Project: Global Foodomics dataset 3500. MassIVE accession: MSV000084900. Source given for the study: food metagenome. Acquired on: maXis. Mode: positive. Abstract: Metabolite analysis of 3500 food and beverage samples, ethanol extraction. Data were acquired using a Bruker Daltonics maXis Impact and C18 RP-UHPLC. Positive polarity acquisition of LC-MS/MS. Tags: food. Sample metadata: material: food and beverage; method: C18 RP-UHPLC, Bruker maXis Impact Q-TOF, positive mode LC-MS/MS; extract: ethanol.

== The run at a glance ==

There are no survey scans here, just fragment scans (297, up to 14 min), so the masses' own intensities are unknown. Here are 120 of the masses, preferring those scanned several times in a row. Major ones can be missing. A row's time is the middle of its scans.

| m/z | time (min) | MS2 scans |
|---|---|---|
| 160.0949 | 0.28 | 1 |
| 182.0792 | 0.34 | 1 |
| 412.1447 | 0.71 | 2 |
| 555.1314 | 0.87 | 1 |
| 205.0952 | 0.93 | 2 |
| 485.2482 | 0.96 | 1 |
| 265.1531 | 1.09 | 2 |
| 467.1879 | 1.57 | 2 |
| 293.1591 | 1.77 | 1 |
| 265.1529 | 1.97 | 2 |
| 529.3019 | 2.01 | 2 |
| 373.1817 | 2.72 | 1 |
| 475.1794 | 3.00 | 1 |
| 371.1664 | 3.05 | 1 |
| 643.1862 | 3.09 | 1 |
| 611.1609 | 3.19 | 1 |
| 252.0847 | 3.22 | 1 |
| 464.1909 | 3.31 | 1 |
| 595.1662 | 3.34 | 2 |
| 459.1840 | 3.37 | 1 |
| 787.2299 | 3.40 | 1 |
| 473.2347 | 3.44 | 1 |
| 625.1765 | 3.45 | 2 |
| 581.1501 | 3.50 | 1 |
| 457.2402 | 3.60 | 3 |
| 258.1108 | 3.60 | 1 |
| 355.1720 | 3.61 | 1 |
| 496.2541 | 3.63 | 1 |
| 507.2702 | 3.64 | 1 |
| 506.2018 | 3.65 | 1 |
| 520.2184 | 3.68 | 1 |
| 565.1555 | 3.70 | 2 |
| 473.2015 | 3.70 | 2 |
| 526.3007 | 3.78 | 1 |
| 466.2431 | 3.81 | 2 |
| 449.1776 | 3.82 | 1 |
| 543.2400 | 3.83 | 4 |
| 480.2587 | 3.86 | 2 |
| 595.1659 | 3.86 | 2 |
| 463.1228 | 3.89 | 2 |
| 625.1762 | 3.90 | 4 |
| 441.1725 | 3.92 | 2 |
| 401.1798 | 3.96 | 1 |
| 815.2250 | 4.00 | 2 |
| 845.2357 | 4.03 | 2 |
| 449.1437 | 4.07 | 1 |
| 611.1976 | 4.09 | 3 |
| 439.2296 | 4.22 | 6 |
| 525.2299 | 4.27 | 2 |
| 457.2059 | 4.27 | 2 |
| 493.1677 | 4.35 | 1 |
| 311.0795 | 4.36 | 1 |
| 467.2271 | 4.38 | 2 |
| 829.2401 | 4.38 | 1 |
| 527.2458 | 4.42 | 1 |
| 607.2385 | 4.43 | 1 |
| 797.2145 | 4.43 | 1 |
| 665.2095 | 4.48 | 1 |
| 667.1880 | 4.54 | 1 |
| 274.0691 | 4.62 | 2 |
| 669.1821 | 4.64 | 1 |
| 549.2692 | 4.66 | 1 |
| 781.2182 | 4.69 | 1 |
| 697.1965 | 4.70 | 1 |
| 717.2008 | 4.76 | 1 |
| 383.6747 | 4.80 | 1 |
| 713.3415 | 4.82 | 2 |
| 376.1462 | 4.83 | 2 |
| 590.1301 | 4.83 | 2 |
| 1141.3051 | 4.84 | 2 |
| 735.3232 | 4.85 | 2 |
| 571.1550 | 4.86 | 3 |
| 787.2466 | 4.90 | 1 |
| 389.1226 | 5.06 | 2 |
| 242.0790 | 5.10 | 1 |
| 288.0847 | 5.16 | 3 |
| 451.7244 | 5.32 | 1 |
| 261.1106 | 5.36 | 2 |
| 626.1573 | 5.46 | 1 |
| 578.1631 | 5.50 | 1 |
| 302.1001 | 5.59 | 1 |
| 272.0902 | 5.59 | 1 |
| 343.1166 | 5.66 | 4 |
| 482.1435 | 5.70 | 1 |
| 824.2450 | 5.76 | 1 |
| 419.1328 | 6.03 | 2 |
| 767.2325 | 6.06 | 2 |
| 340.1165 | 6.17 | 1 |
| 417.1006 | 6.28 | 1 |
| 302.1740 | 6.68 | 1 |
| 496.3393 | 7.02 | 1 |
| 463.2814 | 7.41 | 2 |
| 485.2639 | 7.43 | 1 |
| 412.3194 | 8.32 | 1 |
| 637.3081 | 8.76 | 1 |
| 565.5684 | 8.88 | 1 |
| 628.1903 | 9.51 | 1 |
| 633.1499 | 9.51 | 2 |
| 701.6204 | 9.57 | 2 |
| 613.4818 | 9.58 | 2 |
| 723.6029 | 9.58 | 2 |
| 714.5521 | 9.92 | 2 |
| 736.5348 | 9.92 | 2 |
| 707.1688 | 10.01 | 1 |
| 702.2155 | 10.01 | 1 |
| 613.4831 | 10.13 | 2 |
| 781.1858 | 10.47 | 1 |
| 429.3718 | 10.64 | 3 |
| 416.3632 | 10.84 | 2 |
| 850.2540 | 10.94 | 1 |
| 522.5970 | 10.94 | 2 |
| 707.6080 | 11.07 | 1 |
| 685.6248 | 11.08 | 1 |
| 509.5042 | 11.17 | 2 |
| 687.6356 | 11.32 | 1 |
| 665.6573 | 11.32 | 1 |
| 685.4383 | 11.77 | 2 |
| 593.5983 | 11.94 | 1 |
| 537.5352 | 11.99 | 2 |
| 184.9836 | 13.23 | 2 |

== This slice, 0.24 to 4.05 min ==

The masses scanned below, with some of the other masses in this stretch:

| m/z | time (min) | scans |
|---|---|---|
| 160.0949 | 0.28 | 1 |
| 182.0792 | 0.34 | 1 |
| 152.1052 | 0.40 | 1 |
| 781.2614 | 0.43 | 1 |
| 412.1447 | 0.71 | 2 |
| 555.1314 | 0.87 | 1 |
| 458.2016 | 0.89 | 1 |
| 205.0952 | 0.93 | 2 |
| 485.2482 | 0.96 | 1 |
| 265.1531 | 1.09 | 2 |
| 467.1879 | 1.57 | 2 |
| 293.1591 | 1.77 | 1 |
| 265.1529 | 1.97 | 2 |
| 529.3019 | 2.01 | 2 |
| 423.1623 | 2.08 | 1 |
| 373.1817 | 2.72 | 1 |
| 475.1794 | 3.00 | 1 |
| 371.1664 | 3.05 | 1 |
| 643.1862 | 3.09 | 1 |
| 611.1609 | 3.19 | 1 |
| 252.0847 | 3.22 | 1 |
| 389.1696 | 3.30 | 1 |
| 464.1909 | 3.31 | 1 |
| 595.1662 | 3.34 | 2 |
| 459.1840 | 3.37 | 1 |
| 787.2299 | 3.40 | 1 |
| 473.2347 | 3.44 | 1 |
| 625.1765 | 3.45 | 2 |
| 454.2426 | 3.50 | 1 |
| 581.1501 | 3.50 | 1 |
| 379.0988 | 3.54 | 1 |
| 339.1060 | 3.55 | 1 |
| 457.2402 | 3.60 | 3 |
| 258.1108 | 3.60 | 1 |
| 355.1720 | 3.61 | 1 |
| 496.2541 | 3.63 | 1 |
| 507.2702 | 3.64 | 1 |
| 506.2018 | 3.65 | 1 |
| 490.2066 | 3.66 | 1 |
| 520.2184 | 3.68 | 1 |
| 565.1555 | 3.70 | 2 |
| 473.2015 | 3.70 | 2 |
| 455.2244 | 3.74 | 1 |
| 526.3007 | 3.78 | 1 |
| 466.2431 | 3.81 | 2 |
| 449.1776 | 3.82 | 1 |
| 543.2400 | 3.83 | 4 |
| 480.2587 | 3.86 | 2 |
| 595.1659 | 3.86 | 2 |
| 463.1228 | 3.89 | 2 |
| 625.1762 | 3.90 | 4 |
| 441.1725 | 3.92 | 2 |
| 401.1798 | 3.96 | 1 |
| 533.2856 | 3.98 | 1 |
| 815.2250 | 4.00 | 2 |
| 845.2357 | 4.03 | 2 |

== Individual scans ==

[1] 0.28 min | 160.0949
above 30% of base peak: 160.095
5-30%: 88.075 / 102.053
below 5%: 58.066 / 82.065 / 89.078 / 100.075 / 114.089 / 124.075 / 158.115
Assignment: C7H14NO3+; most likely C7H13NO3 as [M+H]+. No structure assigned. (p = 0.84).
Fragment ions: m/z 160.095 C7H14NO3+ precursor | m/z 124.075 C7H10NO+ (2 H2O lost) | m/z 114.089 C6H12NO+ (CH2O2 lost) | m/z 102.053 C4H8NO2+ (C3H6O lost) | m/z 100.075 C5H10NO+ (C2H4O2 lost) | m/z 88.075 C4H10NO+ (C3H4O2 lost) | m/z 82.065 C5H8N+ (C2H6O3 lost) | m/z 58.066 C3H8N+

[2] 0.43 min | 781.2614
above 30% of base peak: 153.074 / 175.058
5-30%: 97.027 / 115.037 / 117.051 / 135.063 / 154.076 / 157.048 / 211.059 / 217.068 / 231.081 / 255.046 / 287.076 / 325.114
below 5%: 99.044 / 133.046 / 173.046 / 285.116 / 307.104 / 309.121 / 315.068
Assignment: Ion formula probably C29H49O24+. (p = 0.55).
Fragment ions: m/z 315.068 C13H15O9+ | m/z 287.076 C12H15O8+ | m/z 285.116 C10H21O9+ | m/z 255.046 C11H11O7+ | m/z 217.068 C9H13O6+ | m/z 211.059 C10H11O5+ | m/z 175.058 C7H11O5+ | m/z 157.048 C7H9O4+ | m/z 153.074 C5H13O5+ | m/z 135.063 C5H11O4+ | m/z 115.037 C5H7O3+ | m/z 97.027 C5H5O2+

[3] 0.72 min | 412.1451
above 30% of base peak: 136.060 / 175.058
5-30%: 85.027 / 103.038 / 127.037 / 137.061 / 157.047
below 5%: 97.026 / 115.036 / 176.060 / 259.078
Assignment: Ion formula probably C16H22N5O8+. (p = 0.59).
Fragment ions: m/z 127.037 C6H7O3+ | m/z 103.038 C4H7O3+ | m/z 85.027 C4H5O2+

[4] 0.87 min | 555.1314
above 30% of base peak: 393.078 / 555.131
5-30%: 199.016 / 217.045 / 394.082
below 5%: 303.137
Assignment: Formula candidates: C22H28NaO15+, score 0.41. Neutral losses: C6H10O5 to 393.078.

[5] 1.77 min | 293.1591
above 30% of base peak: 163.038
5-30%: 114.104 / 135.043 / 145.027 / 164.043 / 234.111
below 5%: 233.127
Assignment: Tentatively Caffeoylagmatine, NC(N)=NCCCCNC(=O)C=Cc1ccc(O)c(O)c1 (C14H20N4O3, [M+H]+). (p = 0.54). Likely class: Cinnamic acids and derivatives.
Fragment ions: m/z 234.111 C13H16NO3+ (CH5N3 lost) | m/z 233.127 C13H17N2O2+ (CH4N2O lost) | m/z 163.038 C9H7O3+ | m/z 145.027 C9H5O2+ | m/z 135.043 C8H7O2+
Candidates for C14H20N4O3 [M+H]+, with the chance of each: Caffeoylagmatine, NC(N)=NCCCCNC(=O)C=Cc1ccc(O)c(O)c1: 54% | NCCCCN=C(N)NC(=O)C=Cc1ccc(O)c(O)c1: 4% | something else: 42%

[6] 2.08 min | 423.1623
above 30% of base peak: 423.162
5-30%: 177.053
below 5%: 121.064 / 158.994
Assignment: C19H28NaO9+; most likely C19H28O9 as [M+Na]+. No structure assigned. Another ion of the same compound would help confirm this. (p = 0.71).
Fragment ions: m/z 423.162 C19H28NaO9+ precursor | m/z 177.053 C10H9O3+ | m/z 121.064 C8H9O+

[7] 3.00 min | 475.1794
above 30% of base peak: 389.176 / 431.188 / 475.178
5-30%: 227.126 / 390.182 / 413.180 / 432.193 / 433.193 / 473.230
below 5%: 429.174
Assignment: C19H32NaO12+; most likely C19H32O12 as [M+Na]+. No structure assigned. (p = 0.86).
Fragment ions: m/z 475.178 C19H32NaO12+ precursor | m/z 431.188 C18H32NaO10+ (CO2 lost) | m/z 227.126 C12H19O4+

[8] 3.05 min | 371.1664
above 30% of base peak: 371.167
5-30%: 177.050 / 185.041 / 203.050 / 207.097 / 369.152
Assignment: C16H28NaO8+; most likely C16H28O8 as [M+Na]+. No structure assigned. (p = 0.94).
Fragment ions: m/z 371.167 C16H28NaO8+ precursor | m/z 207.097 C10H16NaO3+ | m/z 203.050 C6H12NaO6+ | m/z 177.050 C8H10NaO3+

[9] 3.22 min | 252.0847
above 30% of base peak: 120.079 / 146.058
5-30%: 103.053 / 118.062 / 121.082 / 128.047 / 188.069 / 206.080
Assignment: Tentatively n-carboxyacetyl-d-phenylalanine, O=C(O)CC(=O)NC(Cc1ccccc1)C(=O)O (C12H13NO5, [M+H]+). (p = 0.52).
Fragment ions: m/z 206.080 C11H12NO3+ (CH2O2 lost) | m/z 188.069 C11H10NO2+ (CH2O2 + H2O lost) | m/z 146.058 C9H8NO+ | m/z 128.047 C9H6N+ | m/z 120.079 C8H10N+ | m/z 118.062 C8H8N+ | m/z 103.053 C8H7+
Candidates for C12H13NO5 [M+H]+, with the chance of each: n-carboxyacetyl-d-phenylalanine, O=C(O)CC(=O)NC(Cc1ccccc1)C(=O)O: 52% | something else: 48%

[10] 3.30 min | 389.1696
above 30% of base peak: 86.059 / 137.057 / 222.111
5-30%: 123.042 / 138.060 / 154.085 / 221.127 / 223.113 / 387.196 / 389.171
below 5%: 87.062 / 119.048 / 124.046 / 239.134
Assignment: Ion formula probably C20H25N2O6+. (p = 0.70).
Fragment ions: m/z 222.111 C12H16NO3+ | m/z 221.127 C12H17N2O2+ | m/z 154.085 C8H12NO2+ | m/z 137.057 C8H9O2+ | m/z 123.042 C7H7O2+ | m/z 119.048 C8H7O+ | m/z 86.059 C4H8NO+
Candidates for C20H24N2O6 [M+H]+, with the chance of each: O=C(Cc1ccc(O)c(O)c1)NCCCCNC(=O)Cc1ccc(O)c(O)c1: 6% | O=C(CCCNC(=O)Cc1ccc(O)c(O)c1)NCCc1ccc(O)c(O)c1 (in silico): 5% | something else: 89%

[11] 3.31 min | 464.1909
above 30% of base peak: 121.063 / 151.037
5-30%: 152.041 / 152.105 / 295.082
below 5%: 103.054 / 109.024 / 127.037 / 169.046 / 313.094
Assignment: Unassigned.

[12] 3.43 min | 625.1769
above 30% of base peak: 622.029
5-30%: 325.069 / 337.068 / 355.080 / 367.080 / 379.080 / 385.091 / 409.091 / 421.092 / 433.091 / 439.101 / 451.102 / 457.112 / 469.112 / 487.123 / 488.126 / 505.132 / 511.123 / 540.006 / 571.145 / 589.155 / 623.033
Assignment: The ion is C28H33O16+. (p = 1.00).
Fragment ions: m/z 571.145 C28H27O13+ (3 H2O lost) | m/z 505.132 C24H25O12+ | m/z 469.112 C17H25O15+ | m/z 451.102 C17H23O14+ | m/z 439.101 C16H23O14+ | m/z 433.091 C17H21O13+ | m/z 421.092 C16H21O13+ | m/z 409.091 C15H21O13+ | m/z 379.080 C14H19O12+ | m/z 337.068 C19H13O6+ | m/z 325.069 C18H13O6+

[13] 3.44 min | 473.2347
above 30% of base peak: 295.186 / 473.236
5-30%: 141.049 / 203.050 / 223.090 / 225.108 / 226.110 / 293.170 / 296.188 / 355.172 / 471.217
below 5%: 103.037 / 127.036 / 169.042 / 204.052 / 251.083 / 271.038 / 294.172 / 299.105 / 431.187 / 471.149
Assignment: Neutral losses: C6H12O6 to 293.170. Fragments with one fitting formula: 103.037 C4H7O3+.

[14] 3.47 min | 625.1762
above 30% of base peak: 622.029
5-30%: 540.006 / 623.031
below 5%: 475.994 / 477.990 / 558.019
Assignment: The ion is C28H33O16+. Much of the strong signal is not assigned to this ion.

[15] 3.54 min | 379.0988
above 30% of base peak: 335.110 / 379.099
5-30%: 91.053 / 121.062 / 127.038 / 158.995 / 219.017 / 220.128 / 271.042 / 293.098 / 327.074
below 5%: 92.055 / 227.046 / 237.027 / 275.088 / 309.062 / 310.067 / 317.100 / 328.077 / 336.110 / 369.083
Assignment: The ion is C16H20NaO9+. A better scan would help confirm this.

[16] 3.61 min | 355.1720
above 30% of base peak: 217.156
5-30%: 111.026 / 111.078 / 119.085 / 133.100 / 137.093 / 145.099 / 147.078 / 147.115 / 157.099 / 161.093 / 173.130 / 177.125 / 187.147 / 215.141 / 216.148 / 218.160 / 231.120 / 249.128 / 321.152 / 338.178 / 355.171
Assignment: C16H28NaO7+; most likely C16H28O7 as [M+Na]+. No structure assigned. A better scan would help confirm this. (p = 0.88).
Fragment ions: m/z 355.171 C16H28NaO7+ precursor | m/z 217.156 C15H21O+ | m/z 215.141 C15H19O+ | m/z 187.147 C14H19+ | m/z 177.125 C12H17O+ | m/z 173.130 C13H17+ | m/z 147.115 C11H15+ | m/z 145.099 C11H13+ | m/z 133.100 C10H13+ | m/z 119.085 C9H11+

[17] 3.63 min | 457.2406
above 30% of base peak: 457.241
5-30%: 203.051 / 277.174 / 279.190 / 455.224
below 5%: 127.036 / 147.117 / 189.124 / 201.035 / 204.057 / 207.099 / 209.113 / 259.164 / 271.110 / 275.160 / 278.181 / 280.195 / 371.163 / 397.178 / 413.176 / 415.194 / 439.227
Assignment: C21H38NaO9+; most likely C21H38O9 as [M+Na]+. No structure assigned. A better scan would help confirm this. (p = 0.88).
Fragment ions: m/z 457.241 C21H38NaO9+ precursor | m/z 439.227 C21H36NaO8+ (H2O lost) | m/z 413.176 C18H30NaO9+ (C3H8 lost) | m/z 397.178 C18H30NaO8+ (C3H8O lost) | m/z 277.174 C15H26NaO3+ | m/z 275.160 C15H24NaO3+ | m/z 271.110 C11H20NaO6+ | m/z 259.164 C15H24NaO2+ | m/z 207.099 C12H15O3+ | m/z 201.035 C6H10NaO6+ | m/z 147.117 C11H15+

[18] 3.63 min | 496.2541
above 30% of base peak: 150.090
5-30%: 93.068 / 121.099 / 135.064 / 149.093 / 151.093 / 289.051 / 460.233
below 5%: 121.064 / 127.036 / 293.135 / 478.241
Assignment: Formula candidates: C25H38NO9+, score 0.70. If right, neutral C25H37NO9, [M+H]+. Assuming C25H38NO9+: assigned ions: 460.233 C25H34NO7+, 289.051 C11H13O9+, 150.090 C9H12NO+, 149.093 C10H13O+, 135.064 C5H11O4+, 121.099 C9H13+, 121.064 C8H9O+, 93.068 C7H9+.

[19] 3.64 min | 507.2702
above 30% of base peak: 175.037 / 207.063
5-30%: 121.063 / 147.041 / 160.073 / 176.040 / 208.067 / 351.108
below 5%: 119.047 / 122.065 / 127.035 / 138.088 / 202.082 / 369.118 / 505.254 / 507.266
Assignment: Ion formula probably C26H39N2O8+. Another ion of the same compound would help confirm this. (p = 0.52).
Fragment ions: m/z 507.266 C26H39N2O8+ precursor | m/z 207.063 C11H11O4+ | m/z 175.037 C10H7O3+ | m/z 160.073 C10H10NO+ | m/z 147.041 C9H7O2+ | m/z 138.088 C8H12NO+ | m/z 121.063 C8H9O+

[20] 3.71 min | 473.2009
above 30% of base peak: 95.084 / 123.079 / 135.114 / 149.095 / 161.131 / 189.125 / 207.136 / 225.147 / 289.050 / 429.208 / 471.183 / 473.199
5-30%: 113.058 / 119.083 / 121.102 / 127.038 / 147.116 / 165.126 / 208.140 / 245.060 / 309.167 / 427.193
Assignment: C22H33O11+; most likely C22H32O11 as [M+H]+. No structure assigned. (p = 0.87).
Fragment ions: m/z 473.199 C22H33O11+ precursor | m/z 429.208 C21H33O9+ (CO2 lost) | m/z 427.193 C21H31O9+ (CH2O2 lost) | m/z 309.167 C17H25O5+ | m/z 289.050 C11H13O9+ | m/z 245.060 C10H13O7+ | m/z 225.147 C13H21O3+ | m/z 207.136 C13H19O2+ | m/z 189.125 C13H17O+ | m/z 165.126 C11H17O+ | m/z 161.131 C12H17+ | m/z 149.095 C10H13O+ | m/z 147.116 C11H15+ | m/z 135.114 C10H15+ | m/z 127.038 C6H7O3+ | m/z 123.079 C8H11O+ | m/z 121.102 C9H13+ | m/z 119.083 C9H11+ | m/z 113.058 C6H9O2+ | m/z 95.084 C7H11+

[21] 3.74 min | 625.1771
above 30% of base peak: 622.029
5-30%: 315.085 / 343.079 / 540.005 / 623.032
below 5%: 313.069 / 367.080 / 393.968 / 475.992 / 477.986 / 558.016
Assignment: The ion is C28H33O16+. Much of the strong signal is not assigned to this ion.

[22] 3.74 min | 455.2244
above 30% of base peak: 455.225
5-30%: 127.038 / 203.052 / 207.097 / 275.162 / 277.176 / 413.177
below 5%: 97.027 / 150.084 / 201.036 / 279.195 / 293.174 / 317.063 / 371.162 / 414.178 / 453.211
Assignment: C21H36NaO9+; most likely C21H36O9 as [M+Na]+. No structure assigned. (p = 0.90).
Fragment ions: m/z 455.225 C21H36NaO9+ precursor | m/z 413.177 C18H30NaO9+ (C3H6 lost) | m/z 371.162 C16H28NaO8+ (C5H8O lost) | m/z 293.174 C17H25O4+ | m/z 279.195 C17H27O3+ | m/z 275.162 C15H24NaO3+ | m/z 127.038 C6H7O3+ | m/z 97.027 C5H5O2+

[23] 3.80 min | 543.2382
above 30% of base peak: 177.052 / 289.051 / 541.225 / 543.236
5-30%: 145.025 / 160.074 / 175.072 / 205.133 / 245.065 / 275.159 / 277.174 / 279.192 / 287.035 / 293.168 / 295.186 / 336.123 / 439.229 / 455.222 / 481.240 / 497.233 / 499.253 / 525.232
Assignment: C24H40NaO12+; most likely C24H40O12 as [M+Na]+. No structure assigned. A better scan would help confirm this. (p = 0.89).
Fragment ions: m/z 543.236 C24H40NaO12+ precursor | m/z 497.233 C23H38NaO10+ (CH2O2 lost) | m/z 481.240 C23H38NaO9+ (CH2O3 lost) | m/z 293.168 C15H26NaO4+ | m/z 245.065 C10H13O7+ | m/z 145.025 C7H6NaO2+

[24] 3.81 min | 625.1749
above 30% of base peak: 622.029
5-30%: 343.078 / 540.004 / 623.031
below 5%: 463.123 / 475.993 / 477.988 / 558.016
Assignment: The ion is C28H33O16+. Much of the strong signal is not assigned to this ion.

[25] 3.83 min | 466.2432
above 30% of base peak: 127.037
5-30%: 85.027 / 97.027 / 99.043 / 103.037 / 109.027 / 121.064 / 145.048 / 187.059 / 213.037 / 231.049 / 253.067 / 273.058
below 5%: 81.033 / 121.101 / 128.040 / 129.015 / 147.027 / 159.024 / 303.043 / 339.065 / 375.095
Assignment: C24H36NO8+; most likely C24H35NO8 as [M+H]+. No structure assigned. A better scan would help confirm this. (p = 0.88).
Fragment ions: m/z 273.058 C11H13O8+ | m/z 253.067 C12H13O6+ | m/z 213.037 C9H9O6+ | m/z 187.059 C8H11O5+ | m/z 147.027 C5H7O5+ | m/z 145.048 C6H9O4+ | m/z 129.015 C5H5O4+ | m/z 127.037 C6H7O3+ | m/z 121.101 C9H13+ | m/z 121.064 C8H9O+ | m/z 109.027 C6H5O2+ | m/z 103.037 C4H7O3+ | m/z 99.043 C5H7O2+ | m/z 97.027 C5H5O2+ | m/z 85.027 C4H5O2+

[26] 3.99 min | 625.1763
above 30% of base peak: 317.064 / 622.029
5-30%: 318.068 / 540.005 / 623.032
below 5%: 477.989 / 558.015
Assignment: The ion is C28H33O16+. Much of the strong signal is not assigned to this ion.

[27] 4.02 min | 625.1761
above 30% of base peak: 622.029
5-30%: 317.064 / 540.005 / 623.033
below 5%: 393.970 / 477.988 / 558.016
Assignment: The ion is C28H33O16+. Much of the strong signal is not assigned to this ion.

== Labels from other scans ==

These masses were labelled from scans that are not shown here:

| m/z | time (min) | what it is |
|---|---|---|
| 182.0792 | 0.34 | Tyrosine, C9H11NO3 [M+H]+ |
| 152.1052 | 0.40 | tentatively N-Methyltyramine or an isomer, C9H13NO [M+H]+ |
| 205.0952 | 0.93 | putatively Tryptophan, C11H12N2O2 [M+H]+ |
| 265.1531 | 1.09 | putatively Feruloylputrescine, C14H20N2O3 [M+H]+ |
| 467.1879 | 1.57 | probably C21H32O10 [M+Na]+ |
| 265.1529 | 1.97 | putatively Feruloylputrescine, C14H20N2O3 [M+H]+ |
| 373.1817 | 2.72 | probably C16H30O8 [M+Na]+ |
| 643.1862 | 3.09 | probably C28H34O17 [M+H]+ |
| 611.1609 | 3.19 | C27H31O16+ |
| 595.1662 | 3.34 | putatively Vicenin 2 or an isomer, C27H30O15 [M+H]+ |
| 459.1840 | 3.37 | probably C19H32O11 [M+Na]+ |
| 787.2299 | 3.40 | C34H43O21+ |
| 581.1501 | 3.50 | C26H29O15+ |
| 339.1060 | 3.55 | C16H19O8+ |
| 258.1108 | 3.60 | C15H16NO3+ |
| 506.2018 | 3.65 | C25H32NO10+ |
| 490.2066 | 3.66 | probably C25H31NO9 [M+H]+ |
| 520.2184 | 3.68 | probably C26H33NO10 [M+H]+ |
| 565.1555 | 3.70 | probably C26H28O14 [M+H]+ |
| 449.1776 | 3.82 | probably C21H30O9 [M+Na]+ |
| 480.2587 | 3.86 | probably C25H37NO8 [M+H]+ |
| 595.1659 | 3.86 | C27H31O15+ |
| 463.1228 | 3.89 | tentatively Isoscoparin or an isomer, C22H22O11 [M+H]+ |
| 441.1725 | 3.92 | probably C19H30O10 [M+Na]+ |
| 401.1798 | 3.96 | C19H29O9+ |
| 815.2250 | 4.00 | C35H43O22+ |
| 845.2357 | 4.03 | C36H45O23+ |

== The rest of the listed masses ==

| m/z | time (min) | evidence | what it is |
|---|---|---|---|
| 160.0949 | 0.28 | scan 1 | probably C7H13NO3 [M+H]+ |
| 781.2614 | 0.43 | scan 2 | tentatively C29H49O24+ |
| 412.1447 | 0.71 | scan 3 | tentatively C16H22N5O8+ |
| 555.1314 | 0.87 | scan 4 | unknown |
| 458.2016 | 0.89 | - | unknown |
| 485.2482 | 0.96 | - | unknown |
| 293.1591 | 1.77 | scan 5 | tentatively Caffeoylagmatine, C14H20N4O3 [M+H]+ |
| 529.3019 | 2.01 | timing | probably [2M+H]+ of the molecule that gives 265.1529 (putatively Feruloylputrescine) |
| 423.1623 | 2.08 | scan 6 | probably C19H28O9 [M+Na]+ |
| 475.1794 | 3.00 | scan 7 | probably C19H32O12 [M+Na]+ |
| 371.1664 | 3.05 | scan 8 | probably C16H28O8 [M+Na]+ |
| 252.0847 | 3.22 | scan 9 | tentatively n-carboxyacetyl-d-phenylalanine, C12H13NO5 [M+H]+ |
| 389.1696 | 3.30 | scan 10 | tentatively C20H25N2O6+ |
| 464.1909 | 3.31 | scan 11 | unknown |
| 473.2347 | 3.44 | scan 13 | unknown |
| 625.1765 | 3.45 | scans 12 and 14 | C28H33O16+ |
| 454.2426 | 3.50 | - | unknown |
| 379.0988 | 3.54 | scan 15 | probably C16H20NaO9+ |
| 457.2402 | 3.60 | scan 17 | probably C21H38O9 [M+Na]+ |
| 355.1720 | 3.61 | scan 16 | probably C16H28O7 [M+Na]+ |
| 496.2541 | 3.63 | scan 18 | unknown |
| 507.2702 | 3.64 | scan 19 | tentatively C26H39N2O8+ |
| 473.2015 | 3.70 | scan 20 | probably C22H32O11 [M+H]+ |
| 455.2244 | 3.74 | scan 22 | probably C21H36O9 [M+Na]+ |
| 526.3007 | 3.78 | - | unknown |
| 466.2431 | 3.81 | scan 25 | probably C24H35NO8 [M+H]+ |
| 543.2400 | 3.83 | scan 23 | probably C24H40O12 [M+Na]+ |
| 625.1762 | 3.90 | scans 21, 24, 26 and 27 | probably C28H33O16+ (the spectrum may be mixed) |
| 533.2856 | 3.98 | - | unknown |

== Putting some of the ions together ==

- At 1.97 min, 2 masses probably come from one molecule, putatively Feruloylputrescine (C14H20N2O3): 265.1529 [M+H]+ and 529.3019 [2M+H]+.